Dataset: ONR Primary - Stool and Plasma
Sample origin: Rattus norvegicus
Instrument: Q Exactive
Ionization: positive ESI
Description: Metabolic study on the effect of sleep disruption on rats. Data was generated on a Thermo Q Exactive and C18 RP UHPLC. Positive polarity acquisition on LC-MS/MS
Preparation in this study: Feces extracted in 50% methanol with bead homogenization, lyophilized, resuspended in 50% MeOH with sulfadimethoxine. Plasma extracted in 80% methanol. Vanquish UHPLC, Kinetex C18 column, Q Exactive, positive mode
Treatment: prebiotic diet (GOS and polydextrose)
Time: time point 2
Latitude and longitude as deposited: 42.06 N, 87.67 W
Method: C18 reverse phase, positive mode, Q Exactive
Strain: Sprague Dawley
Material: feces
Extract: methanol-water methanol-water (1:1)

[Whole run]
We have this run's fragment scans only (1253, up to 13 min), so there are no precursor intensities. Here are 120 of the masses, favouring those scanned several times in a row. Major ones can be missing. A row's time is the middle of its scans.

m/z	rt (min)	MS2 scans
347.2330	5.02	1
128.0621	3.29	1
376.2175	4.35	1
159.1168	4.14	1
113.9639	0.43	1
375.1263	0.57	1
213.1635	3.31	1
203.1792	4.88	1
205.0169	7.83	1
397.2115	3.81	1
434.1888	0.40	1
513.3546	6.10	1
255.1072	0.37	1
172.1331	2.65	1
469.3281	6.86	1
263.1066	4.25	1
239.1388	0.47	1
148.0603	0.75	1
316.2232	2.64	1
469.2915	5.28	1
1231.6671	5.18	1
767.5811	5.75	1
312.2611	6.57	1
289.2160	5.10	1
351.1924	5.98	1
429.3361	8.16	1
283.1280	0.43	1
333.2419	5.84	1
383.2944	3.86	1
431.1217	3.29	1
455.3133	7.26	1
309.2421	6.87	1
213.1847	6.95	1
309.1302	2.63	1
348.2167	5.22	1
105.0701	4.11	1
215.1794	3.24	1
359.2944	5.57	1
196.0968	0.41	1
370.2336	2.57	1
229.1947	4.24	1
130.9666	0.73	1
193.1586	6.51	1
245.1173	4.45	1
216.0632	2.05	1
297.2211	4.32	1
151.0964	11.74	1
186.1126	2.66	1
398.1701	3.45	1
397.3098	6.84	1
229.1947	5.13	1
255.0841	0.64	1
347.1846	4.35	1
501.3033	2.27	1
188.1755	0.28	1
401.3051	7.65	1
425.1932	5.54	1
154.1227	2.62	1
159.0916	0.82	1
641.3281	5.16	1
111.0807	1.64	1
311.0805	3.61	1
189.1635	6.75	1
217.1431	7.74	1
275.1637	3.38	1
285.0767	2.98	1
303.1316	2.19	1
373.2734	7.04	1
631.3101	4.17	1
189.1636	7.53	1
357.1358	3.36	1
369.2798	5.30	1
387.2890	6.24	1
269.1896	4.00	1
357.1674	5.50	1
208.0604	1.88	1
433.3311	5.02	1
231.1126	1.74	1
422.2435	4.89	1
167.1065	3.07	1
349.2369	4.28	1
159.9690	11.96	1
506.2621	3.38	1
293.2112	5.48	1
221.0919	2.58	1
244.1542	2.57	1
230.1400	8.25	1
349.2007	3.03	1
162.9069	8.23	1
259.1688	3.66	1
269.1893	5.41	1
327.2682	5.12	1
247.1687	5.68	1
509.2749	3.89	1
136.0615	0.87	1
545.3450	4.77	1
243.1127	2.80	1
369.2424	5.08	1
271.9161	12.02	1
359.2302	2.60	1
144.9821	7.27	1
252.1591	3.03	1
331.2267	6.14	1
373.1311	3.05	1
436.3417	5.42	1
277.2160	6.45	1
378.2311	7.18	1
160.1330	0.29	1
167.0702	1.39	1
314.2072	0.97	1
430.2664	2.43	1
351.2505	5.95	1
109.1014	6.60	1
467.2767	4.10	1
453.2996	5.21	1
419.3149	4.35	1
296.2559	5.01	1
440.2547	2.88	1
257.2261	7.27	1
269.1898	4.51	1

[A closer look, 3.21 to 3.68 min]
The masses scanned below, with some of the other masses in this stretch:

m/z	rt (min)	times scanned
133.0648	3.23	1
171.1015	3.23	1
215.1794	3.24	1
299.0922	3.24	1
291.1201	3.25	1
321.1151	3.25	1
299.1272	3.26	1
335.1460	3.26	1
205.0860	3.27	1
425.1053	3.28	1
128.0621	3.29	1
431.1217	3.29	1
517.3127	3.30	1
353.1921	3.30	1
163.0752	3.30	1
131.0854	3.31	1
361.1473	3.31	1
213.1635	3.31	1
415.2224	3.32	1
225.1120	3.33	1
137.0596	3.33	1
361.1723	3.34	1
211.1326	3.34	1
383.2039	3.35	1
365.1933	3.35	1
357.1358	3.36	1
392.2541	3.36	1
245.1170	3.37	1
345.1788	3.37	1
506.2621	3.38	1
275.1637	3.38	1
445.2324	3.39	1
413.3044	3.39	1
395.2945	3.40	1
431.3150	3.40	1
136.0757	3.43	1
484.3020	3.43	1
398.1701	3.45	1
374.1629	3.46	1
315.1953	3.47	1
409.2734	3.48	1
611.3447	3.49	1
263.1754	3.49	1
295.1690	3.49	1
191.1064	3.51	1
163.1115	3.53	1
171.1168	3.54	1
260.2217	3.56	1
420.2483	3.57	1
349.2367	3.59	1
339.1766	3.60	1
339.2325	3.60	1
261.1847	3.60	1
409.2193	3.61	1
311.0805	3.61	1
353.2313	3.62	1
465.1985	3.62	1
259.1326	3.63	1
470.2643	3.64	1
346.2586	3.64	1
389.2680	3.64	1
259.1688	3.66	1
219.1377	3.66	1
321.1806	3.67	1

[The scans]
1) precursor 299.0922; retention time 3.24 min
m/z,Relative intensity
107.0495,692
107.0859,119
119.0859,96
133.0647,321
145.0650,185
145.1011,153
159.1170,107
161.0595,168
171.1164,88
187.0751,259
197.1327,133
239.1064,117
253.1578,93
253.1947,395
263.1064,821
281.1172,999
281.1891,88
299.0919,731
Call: Reads as calcium adduct ion (CaC14H20O3Na+). Estimated probability 0.54.

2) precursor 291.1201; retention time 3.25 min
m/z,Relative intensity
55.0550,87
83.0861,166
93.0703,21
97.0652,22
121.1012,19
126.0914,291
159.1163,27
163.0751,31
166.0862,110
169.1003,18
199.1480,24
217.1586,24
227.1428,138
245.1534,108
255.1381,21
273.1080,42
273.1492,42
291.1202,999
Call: Best ion formula, uncertain: C14H20NaO5+. This scan alone may not settle the call.

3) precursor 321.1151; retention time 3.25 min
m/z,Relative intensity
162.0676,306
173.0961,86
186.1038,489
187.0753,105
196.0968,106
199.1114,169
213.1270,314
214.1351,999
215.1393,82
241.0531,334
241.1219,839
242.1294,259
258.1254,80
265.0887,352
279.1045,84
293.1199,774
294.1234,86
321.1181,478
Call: Neutral losses: CO to 293.1199. No confident formula. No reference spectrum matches.

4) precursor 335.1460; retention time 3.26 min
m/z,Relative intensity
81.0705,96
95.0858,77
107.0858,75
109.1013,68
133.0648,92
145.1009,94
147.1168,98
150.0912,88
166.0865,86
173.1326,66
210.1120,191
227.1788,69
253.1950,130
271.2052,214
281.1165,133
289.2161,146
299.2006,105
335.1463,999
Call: Best ion formula, uncertain: C16H24NaO6+. This ion alone may not settle the call.

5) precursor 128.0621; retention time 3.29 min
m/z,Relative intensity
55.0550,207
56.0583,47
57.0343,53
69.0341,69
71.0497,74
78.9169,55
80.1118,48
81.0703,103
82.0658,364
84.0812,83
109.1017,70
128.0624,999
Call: No confident formula. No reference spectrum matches.

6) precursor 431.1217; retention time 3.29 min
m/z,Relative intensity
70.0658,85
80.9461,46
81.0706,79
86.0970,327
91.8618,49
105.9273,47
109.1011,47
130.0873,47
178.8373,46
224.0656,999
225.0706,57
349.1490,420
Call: Low-mass fragments fit 86.0970 C5H12N+. Ranked ion formulas (unconfirmed): C23H24N2NaOS2+, score 0.16. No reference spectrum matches.

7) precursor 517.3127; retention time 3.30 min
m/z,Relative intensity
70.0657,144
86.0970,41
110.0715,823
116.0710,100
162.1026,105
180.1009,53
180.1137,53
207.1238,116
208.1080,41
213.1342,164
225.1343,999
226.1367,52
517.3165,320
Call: Low-mass fragments fit 162.1026 C9H12N3+, 116.0710 C5H10NO2+, 110.0715 C5H8N3+. Ranked ion formulas (unconfirmed): C26H41N6O5+, score 0.15. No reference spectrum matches.

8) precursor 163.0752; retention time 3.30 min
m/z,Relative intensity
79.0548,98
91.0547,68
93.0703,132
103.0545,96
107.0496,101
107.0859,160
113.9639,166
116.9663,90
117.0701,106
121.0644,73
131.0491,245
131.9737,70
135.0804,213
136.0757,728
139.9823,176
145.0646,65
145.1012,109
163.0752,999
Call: Ion formula C10H11O2+; adduct and structure open.

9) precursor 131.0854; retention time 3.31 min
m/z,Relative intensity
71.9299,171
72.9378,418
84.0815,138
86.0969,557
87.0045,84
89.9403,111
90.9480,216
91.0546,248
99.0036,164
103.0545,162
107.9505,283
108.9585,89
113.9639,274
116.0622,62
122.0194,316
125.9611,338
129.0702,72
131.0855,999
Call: Neutral losses: C2H4 to 103.0545. Low-mass fragments fit 129.0702 C10H9+, 103.0545 C8H7+, 91.0546 C7H7+. No confident formula. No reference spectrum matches.

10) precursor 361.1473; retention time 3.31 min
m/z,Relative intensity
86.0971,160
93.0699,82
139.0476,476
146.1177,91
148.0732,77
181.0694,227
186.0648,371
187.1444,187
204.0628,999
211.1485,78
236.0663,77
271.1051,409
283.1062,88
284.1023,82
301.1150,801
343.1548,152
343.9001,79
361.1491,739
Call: Low-mass fragments fit 146.1177 C7H16NO2+, 93.0699 C7H9+. No confident formula. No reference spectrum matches.

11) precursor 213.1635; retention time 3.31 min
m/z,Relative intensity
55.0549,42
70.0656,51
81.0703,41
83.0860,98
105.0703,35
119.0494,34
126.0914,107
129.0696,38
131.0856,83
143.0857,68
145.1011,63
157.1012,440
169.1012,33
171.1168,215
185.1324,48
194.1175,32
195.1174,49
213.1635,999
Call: Neutral losses: C2H4 to 185.1324, C3H6 to 171.1168, C4H8 to 157.1012, C5H8 to 145.1011. Low-mass fragments fit 171.1168 C13H15+, 169.1012 C13H13+, 157.1012 C12H13+, 145.1011 C11H13+, 143.0857 C11H11+, 131.0856 C10H11+, 129.0696 C10H9+, 105.0703 C8H9+, 83.0860 C6H11+, 81.0703 C6H9+. No confident formula. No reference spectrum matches.

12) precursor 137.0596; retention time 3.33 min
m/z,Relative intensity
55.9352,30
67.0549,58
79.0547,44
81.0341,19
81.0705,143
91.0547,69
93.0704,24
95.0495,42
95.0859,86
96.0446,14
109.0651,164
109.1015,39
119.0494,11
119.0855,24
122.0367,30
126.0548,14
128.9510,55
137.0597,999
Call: Ion C8H9O2+, likely [M+H]+ of C8H8O2; structure open. Estimated probability 0.78.
Peaks:
m/z 67.0549 C5H7+ loss of C3H2O2
m/z 79.0547 C6H7+ loss of C2H2O2
m/z 81.0341 C5H5O+ loss of C3H4O
m/z 81.0705 C6H9+ loss of C2O2
m/z 91.0547 C7H7+ loss of CH2O2
m/z 93.0704 C7H9+ loss of CO2
m/z 95.0495 C6H7O+ loss of C2H2O
m/z 109.0651 C7H9O+ loss of CO
m/z 119.0494 C8H7O+ loss of H2O
m/z 122.0367 C7H6O2+•
m/z 137.0597 C8H9O2+ precursor

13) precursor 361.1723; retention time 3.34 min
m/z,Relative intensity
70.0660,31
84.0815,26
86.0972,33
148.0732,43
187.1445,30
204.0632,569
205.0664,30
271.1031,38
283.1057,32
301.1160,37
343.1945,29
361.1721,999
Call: Best ion formula, uncertain: C17H26N2NaO5+. This scan alone may not settle the call. Estimated probability 0.72.
Peaks:
m/z 70.0660 C4H8N+
m/z 84.0815 C5H10N+
m/z 86.0972 C5H12N+
m/z 148.0732 C7H11NNaO+
m/z 187.1445 C9H19N2O2+ loss of C8H7NaO3
m/z 204.0632 C9H11NNaO3+ loss of C8H15NO2
m/z 301.1160 C14H18N2NaO4+ loss of C3H8O
m/z 361.1721 C17H26N2NaO5+ precursor

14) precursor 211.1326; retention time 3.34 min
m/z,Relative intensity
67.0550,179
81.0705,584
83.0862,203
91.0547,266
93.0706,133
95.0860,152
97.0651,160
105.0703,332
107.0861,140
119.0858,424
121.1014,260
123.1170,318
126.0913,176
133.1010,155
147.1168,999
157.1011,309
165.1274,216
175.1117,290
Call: Tentatively the lipid FA 12:2;O2 (C12H20O4, [M+H-H2O]+). Estimated probability 0.50.
Peaks:
m/z 67.0550 C5H7+ loss of C7H12O3
m/z 81.0705 C6H9+ loss of C6H10O3
m/z 83.0862 C6H11+ loss of C6H8O3
m/z 91.0547 C7H7+ loss of C5H12O3
m/z 93.0706 C7H9+ loss of C5H10O3
m/z 95.0860 C7H11+ loss of C5H8O3
m/z 97.0651 C6H9O+ loss of C6H10O2
m/z 105.0703 C8H9+ loss of C4H10O3
m/z 107.0861 C8H11+ loss of C4H8O3
m/z 119.0858 C9H11+ loss of C3H8O3
m/z 121.1014 C9H13+ loss of C3H6O3
m/z 123.1170 C9H15+ loss of C3H4O3
m/z 133.1010 C10H13+ loss of C2H6O3
m/z 147.1168 C11H15+ loss of CH2O2 + H2O
m/z 157.1011 C12H13+ loss of 3 H2O
m/z 165.1274 C11H17O+ loss of CH2O2
m/z 175.1117 C12H15O+ loss of 2 H2O

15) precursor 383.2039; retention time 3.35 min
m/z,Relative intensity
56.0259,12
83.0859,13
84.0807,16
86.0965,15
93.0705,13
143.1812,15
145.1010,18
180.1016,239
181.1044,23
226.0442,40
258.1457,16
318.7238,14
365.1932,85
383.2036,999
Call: Best ion formula, uncertain: C18H32NaO7+. This scan alone may not settle the call.

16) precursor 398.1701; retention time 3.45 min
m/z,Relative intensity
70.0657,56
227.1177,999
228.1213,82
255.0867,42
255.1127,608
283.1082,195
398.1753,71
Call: Ion C21H24N3O5+, likely [M+H]+ of C21H23N3O5; structure open. Estimated probability 0.93. Class: Carboxylic acids and derivatives.
Peaks:
m/z 70.0657 C4H8N+
m/z 227.1177 C14H15N2O+ loss of C7H9NO4
m/z 255.1127 C15H15N2O2+ loss of C6H9NO3
m/z 283.1082 C16H15N2O3+ loss of C5H9NO2
m/z 398.1753 C21H24N3O5+ precursor

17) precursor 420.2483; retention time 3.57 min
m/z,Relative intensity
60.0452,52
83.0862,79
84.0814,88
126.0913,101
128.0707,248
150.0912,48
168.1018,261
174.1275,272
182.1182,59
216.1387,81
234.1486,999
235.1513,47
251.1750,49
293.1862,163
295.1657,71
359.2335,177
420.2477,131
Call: Best ion formula, uncertain: C22H34N3O5+. Estimated probability 0.76.
Peaks:
m/z 60.0452 C2H6NO+
m/z 83.0862 C6H11+
m/z 84.0814 C5H10N+
m/z 126.0913 C7H12NO+
m/z 128.0707 C6H10NO2+
m/z 150.0912 C9H12NO+
m/z 168.1018 C9H14NO2+
m/z 174.1275 C12H16N+
m/z 182.1182 C10H16NO2+
m/z 216.1387 C14H18NO+
m/z 234.1486 C14H20NO2+ loss of C8H14N2O3
m/z 251.1750 C14H23N2O2+ loss of C8H11NO3
m/z 293.1862 C16H25N2O3+ loss of C6H9NO2
m/z 295.1657 C15H23N2O4+ loss of C7H11NO
m/z 359.2335 C21H31N2O3+ loss of CH3NO2
m/z 420.2477 C22H34N3O5+ precursor

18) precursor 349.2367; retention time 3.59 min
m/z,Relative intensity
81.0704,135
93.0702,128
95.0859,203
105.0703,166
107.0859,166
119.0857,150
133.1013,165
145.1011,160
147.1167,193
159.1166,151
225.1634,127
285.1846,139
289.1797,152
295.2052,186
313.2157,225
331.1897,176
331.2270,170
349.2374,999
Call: Tentatively Alfadolone, CC12CC(=O)C3C(CCC4CC(O)CCC43C)C1CCC2C(=O)CO (C21H32O4, [M+H]+). Estimated probability 0.52.
Ranked candidates for C21H32O4 [M+H]+:
Alfadolone, CC12CC(=O)C3C(CCC4CC(O)CCC43C)C1CCC2C(=O)CO, p=0.52
CC(=O)C1(O)CCC2C3CCC4CC(O)CCC4(C)C3C(=O)CC21C, p=0.08
none of these, p=0.40
Peaks:
m/z 81.0704 C6H9+
m/z 93.0702 C7H9+
m/z 95.0859 C7H11+
m/z 105.0703 C8H9+
m/z 107.0859 C8H11+
m/z 119.0857 C9H11+
m/z 133.1013 C10H13+
m/z 145.1011 C11H13+
m/z 147.1167 C11H15+
m/z 159.1166 C12H15+ loss of C9H18O4
m/z 285.1846 C19H25O2+
m/z 289.1797 C18H25O3+ loss of C3H8O
m/z 295.2052 C21H27O+ loss of 3 H2O
m/z 313.2157 C21H29O2+ loss of 2 H2O
m/z 331.2270 C21H31O3+ loss of H2O
m/z 349.2374 C21H33O4+ precursor

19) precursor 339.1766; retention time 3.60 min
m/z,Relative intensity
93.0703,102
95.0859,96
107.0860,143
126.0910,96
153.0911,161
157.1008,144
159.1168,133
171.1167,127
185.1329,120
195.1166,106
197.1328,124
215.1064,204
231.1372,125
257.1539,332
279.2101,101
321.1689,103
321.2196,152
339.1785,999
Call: Low-mass fragments fit 171.1167 C13H15+, 159.1168 C12H15+, 153.0911 C9H13O2+, 126.0910 C7H12NO+, 107.0860 C8H11+, 95.0859 C7H11+, 93.0703 C7H9+. No confident formula. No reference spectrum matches.

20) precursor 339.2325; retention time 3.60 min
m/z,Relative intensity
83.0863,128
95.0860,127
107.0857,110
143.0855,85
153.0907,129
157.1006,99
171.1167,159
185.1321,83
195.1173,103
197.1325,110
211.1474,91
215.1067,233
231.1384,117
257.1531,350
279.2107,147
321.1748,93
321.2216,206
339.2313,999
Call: Ion formula C23H31O2+; adduct and structure open. This scan alone may not settle the call. Estimated probability 0.91.
Ranked candidates for C23H34O4 [M+H-2H2O]+:
Calcitroate, C=C1C(=CC=C2CCCC3(C)C2CCC3C(C)CC(=O)O)CC(O)CC1O, p=0.23
CC(CC(=O)O)C1CCC2C3C(=O)CC4CC(=O)CCC4(C)C3CCC12C, p=0.09
CC12CCC(O)CC1CCC1C2CC(O)C2(C)C(C3=CC(=O)OC3)CCC12, p=0.03
none of these, p=0.65
Peaks:
m/z 83.0863 C6H11+
m/z 95.0860 C7H11+
m/z 107.0857 C8H11+
m/z 143.0855 C11H11+ loss of C12H20O2
m/z 153.0907 C9H13O2+ loss of C14H18
m/z 157.1006 C12H13+ loss of C11H18O2
m/z 171.1167 C13H15+ loss of C10H16O2
m/z 185.1321 C14H17+ loss of C9H14O2
m/z 195.1173 C15H15+ loss of C8H16O2
m/z 197.1325 C15H17+ loss of C8H14O2
m/z 211.1474 C16H19+ loss of C7H12O2
m/z 215.1067 C14H15O2+ loss of C9H16
m/z 231.1384 C15H19O2+ loss of C8H12
m/z 257.1531 C17H21O2+ loss of C6H10
m/z 279.2107 C21H27+ loss of C2H4O2
m/z 321.2216 C23H29O+ loss of H2O
m/z 339.2313 C23H31O2+ precursor

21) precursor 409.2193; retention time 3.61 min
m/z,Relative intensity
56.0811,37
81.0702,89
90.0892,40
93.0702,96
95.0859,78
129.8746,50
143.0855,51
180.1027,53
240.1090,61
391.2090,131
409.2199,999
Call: Best ion formula, uncertain: C20H34NaO7+. Estimated probability 0.67.
Peaks:
m/z 81.0702 C6H9+
m/z 93.0702 C7H9+
m/z 95.0859 C7H11+
m/z 143.0855 C11H11+
m/z 391.2090 C20H32NaO6+ loss of H2O
m/z 409.2199 C20H34NaO7+ precursor

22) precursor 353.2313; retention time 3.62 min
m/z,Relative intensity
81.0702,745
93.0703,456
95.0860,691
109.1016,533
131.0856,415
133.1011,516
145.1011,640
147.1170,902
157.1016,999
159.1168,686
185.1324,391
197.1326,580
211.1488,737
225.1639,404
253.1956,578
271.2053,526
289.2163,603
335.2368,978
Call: Ion formula C20H33O5+; adduct and structure open. This ion alone may not settle the call. Estimated probability 0.96.
Peaks:
m/z 81.0702 C6H9+
m/z 93.0703 C7H9+
m/z 95.0860 C7H11+
m/z 109.1016 C8H13+
m/z 131.0856 C10H11+
m/z 133.1011 C10H13+
m/z 145.1011 C11H13+
m/z 147.1170 C11H15+
m/z 157.1016 C12H13+
m/z 159.1168 C12H15+ loss of C8H18O5
m/z 185.1324 C14H17+
m/z 225.1639 C17H21+
m/z 253.1956 C19H25+
m/z 271.2053 C19H27O+
m/z 289.2163 C19H29O2+ loss of CH2O2 + H2O

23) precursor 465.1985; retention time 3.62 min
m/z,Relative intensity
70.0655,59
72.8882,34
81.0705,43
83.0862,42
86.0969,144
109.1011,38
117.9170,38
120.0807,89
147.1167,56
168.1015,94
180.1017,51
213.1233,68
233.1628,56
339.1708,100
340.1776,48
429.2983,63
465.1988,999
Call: Ion C24H30N2NaO6+, likely [M+Na]+ of C24H30N2O6; structure open. Estimated probability 0.83. Class: Cinnamic acids and derivatives. This ion alone may not settle the call.
Peaks:
m/z 70.0655 C4H8N+
m/z 81.0705 C6H9+
m/z 83.0862 C6H11+
m/z 86.0969 C5H12N+
m/z 109.1011 C8H13+
m/z 120.0807 C8H10N+
m/z 147.1167 C11H15+
m/z 168.1015 C9H14NO2+
m/z 180.1017 C10H14NO2+
m/z 213.1233 C10H17N2O3+
m/z 233.1628 C12H22N2NaO+
m/z 339.1708 C20H23N2O3+ loss of C4H7NaO3
m/z 340.1776 C20H24N2O3+•
m/z 465.1988 C24H30N2NaO6+ precursor

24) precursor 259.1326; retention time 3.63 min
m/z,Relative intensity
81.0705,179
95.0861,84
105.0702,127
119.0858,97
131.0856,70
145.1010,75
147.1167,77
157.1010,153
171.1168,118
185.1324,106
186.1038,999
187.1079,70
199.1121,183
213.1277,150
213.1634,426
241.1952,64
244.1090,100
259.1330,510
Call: Ion C16H19O3+, likely [M+H]+ of C16H18O3; structure open. Estimated probability 0.74.
Peaks:
m/z 81.0705 C6H9+ loss of C10H10O3
m/z 95.0861 C7H11+ loss of C9H8O3
m/z 105.0702 C8H9+ loss of C8H10O3
m/z 119.0858 C9H11+ loss of C7H8O3
m/z 131.0856 C10H11+ loss of C6H8O3
m/z 145.1010 C11H13+ loss of C5H6O3
m/z 147.1167 C11H15+ loss of C5H4O3
m/z 157.1010 C12H13+ loss of C4H6O3
m/z 171.1168 C13H15+ loss of C3H4O3
m/z 185.1324 C14H17+ loss of C2H2O3
m/z 186.1038 C13H14O+•
m/z 199.1121 C14H15O+ loss of C2H4O2
m/z 213.1277 C15H17O+ loss of CH2O2
m/z 244.1090 C15H16O3+•
m/z 259.1330 C16H19O3+ precursor

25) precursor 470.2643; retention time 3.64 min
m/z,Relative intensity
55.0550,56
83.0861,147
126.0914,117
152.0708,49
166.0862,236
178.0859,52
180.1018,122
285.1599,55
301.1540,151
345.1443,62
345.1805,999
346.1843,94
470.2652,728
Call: Best ion formula, uncertain: C26H36N3O5+. Possibly formed in the source. Estimated probability 0.89.
Peaks:
m/z 55.0550 C4H7+
m/z 83.0861 C6H11+
m/z 126.0914 C7H12NO+
m/z 152.0708 C8H10NO2+
m/z 166.0862 C9H12NO2+
m/z 178.0859 C10H12NO2+
m/z 180.1018 C10H14NO2+
m/z 285.1599 C17H21N2O2+ loss of C9H15NO3
m/z 301.1540 C17H21N2O3+ loss of C9H15NO2
m/z 345.1443 C18H21N2O5+ loss of C8H15N
m/z 345.1805 C19H25N2O4+ loss of C7H11NO
m/z 470.2652 C26H36N3O5+ precursor

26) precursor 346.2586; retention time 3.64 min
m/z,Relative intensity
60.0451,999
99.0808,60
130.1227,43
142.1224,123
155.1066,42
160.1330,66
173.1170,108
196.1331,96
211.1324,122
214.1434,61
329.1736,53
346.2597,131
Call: Low-mass fragments fit 173.1170 C9H17O3+, 160.1330 C8H18NO2+, 142.1224 C8H16NO+, 99.0808 C6H11O+. No confident formula. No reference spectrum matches.

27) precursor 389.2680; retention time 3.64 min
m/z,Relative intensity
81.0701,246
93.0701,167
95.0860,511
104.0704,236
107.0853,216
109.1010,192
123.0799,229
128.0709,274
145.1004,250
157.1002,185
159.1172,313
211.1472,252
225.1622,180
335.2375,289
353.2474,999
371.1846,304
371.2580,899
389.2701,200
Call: Ion C24H37O4+, likely [M+H-2H2O]+ of C24H40O6; structure open. Estimated probability 0.82. Class: Steroids and steroid derivatives.
Ranked candidates:
3beta,7alpha,12alpha-Trihydroxychol-5-en-24-oic Acid, CC(CCC(=O)O)C1CCC2C3C(O)C=C4CC(O)CCC4(C)C3CC(O)C12C as [M+H-H2O]+, p=0.11
CC(CCC(=O)O)C1CCC2C3C(O)C(O)C4CC(O)CCC4(C)C3CC(O)C12C as [M+H-2H2O]+, p=0.05
CC(CCC(=O)O)C1CCC2C3C(=O)C(O)C4CC(O)CCC4(C)C3CCC12C as [M+H-H2O]+, p=0.04
none of these, p=0.80
Peaks:
m/z 81.0701 C6H9+
m/z 93.0701 C7H9+
m/z 95.0860 C7H11+
m/z 107.0853 C8H11+
m/z 109.1010 C8H13+
m/z 123.0799 C8H11O+
m/z 145.1004 C11H13+
m/z 159.1172 C12H15+
m/z 335.2375 C24H31O+ loss of 3 H2O
m/z 353.2474 C24H33O2+ loss of 2 H2O
m/z 371.2580 C24H35O3+ loss of H2O
m/z 389.2701 C24H37O4+ precursor

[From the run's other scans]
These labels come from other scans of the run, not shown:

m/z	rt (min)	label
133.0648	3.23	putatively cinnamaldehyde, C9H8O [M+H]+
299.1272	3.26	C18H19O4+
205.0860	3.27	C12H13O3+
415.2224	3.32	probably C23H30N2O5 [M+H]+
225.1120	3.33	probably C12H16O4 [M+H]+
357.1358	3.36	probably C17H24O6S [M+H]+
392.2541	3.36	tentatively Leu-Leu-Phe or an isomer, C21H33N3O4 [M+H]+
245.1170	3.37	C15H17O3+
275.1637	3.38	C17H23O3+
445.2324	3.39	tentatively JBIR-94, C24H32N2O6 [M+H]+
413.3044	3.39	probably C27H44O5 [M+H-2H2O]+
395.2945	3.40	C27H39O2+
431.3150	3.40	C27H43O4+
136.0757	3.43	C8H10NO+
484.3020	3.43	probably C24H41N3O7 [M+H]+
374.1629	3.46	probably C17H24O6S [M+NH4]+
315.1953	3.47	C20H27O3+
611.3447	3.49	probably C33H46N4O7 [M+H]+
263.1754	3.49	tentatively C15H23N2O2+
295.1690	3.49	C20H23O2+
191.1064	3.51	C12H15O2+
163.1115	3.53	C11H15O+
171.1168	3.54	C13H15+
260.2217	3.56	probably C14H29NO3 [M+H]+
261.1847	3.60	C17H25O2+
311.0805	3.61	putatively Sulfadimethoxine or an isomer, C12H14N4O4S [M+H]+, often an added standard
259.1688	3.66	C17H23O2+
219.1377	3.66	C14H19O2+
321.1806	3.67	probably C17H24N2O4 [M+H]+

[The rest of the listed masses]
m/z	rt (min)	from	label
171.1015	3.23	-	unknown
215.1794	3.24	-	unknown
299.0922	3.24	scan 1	probably a calcium adduct ion
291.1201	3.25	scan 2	tentatively C14H20NaO5+
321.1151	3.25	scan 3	unknown
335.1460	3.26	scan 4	tentatively C16H24NaO6+
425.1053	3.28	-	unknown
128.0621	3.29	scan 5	unknown
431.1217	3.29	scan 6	unknown
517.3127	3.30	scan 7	unknown
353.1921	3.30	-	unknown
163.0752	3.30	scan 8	probably C10H11O2+
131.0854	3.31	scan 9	unknown
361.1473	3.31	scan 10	unknown
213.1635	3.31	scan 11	unknown
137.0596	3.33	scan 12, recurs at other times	probably C8H8O2 [M+H]+ (perhaps background, or a peak's tail)
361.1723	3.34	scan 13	tentatively C17H26N2NaO5+
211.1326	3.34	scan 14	tentatively FA 12:2;O2, C12H20O4 [M+H-H2O]+
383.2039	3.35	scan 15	tentatively C18H32NaO7+
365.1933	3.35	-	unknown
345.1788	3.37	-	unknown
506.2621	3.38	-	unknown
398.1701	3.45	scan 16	probably C21H23N3O5 [M+H]+
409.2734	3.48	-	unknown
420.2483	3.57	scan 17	tentatively C22H34N3O5+
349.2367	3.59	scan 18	tentatively Alfadolone, C21H32O4 [M+H]+
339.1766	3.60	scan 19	unknown
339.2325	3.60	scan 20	probably C23H31O2+
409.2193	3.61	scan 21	tentatively C20H34NaO7+
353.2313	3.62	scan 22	probably C20H33O5+
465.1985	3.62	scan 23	probably C24H30N2O6 [M+Na]+
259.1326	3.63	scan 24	probably C16H18O3 [M+H]+
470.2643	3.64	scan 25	tentatively C26H36N3O5+
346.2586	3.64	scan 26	unknown
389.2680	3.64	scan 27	probably C24H40O6 [M+H-2H2O]+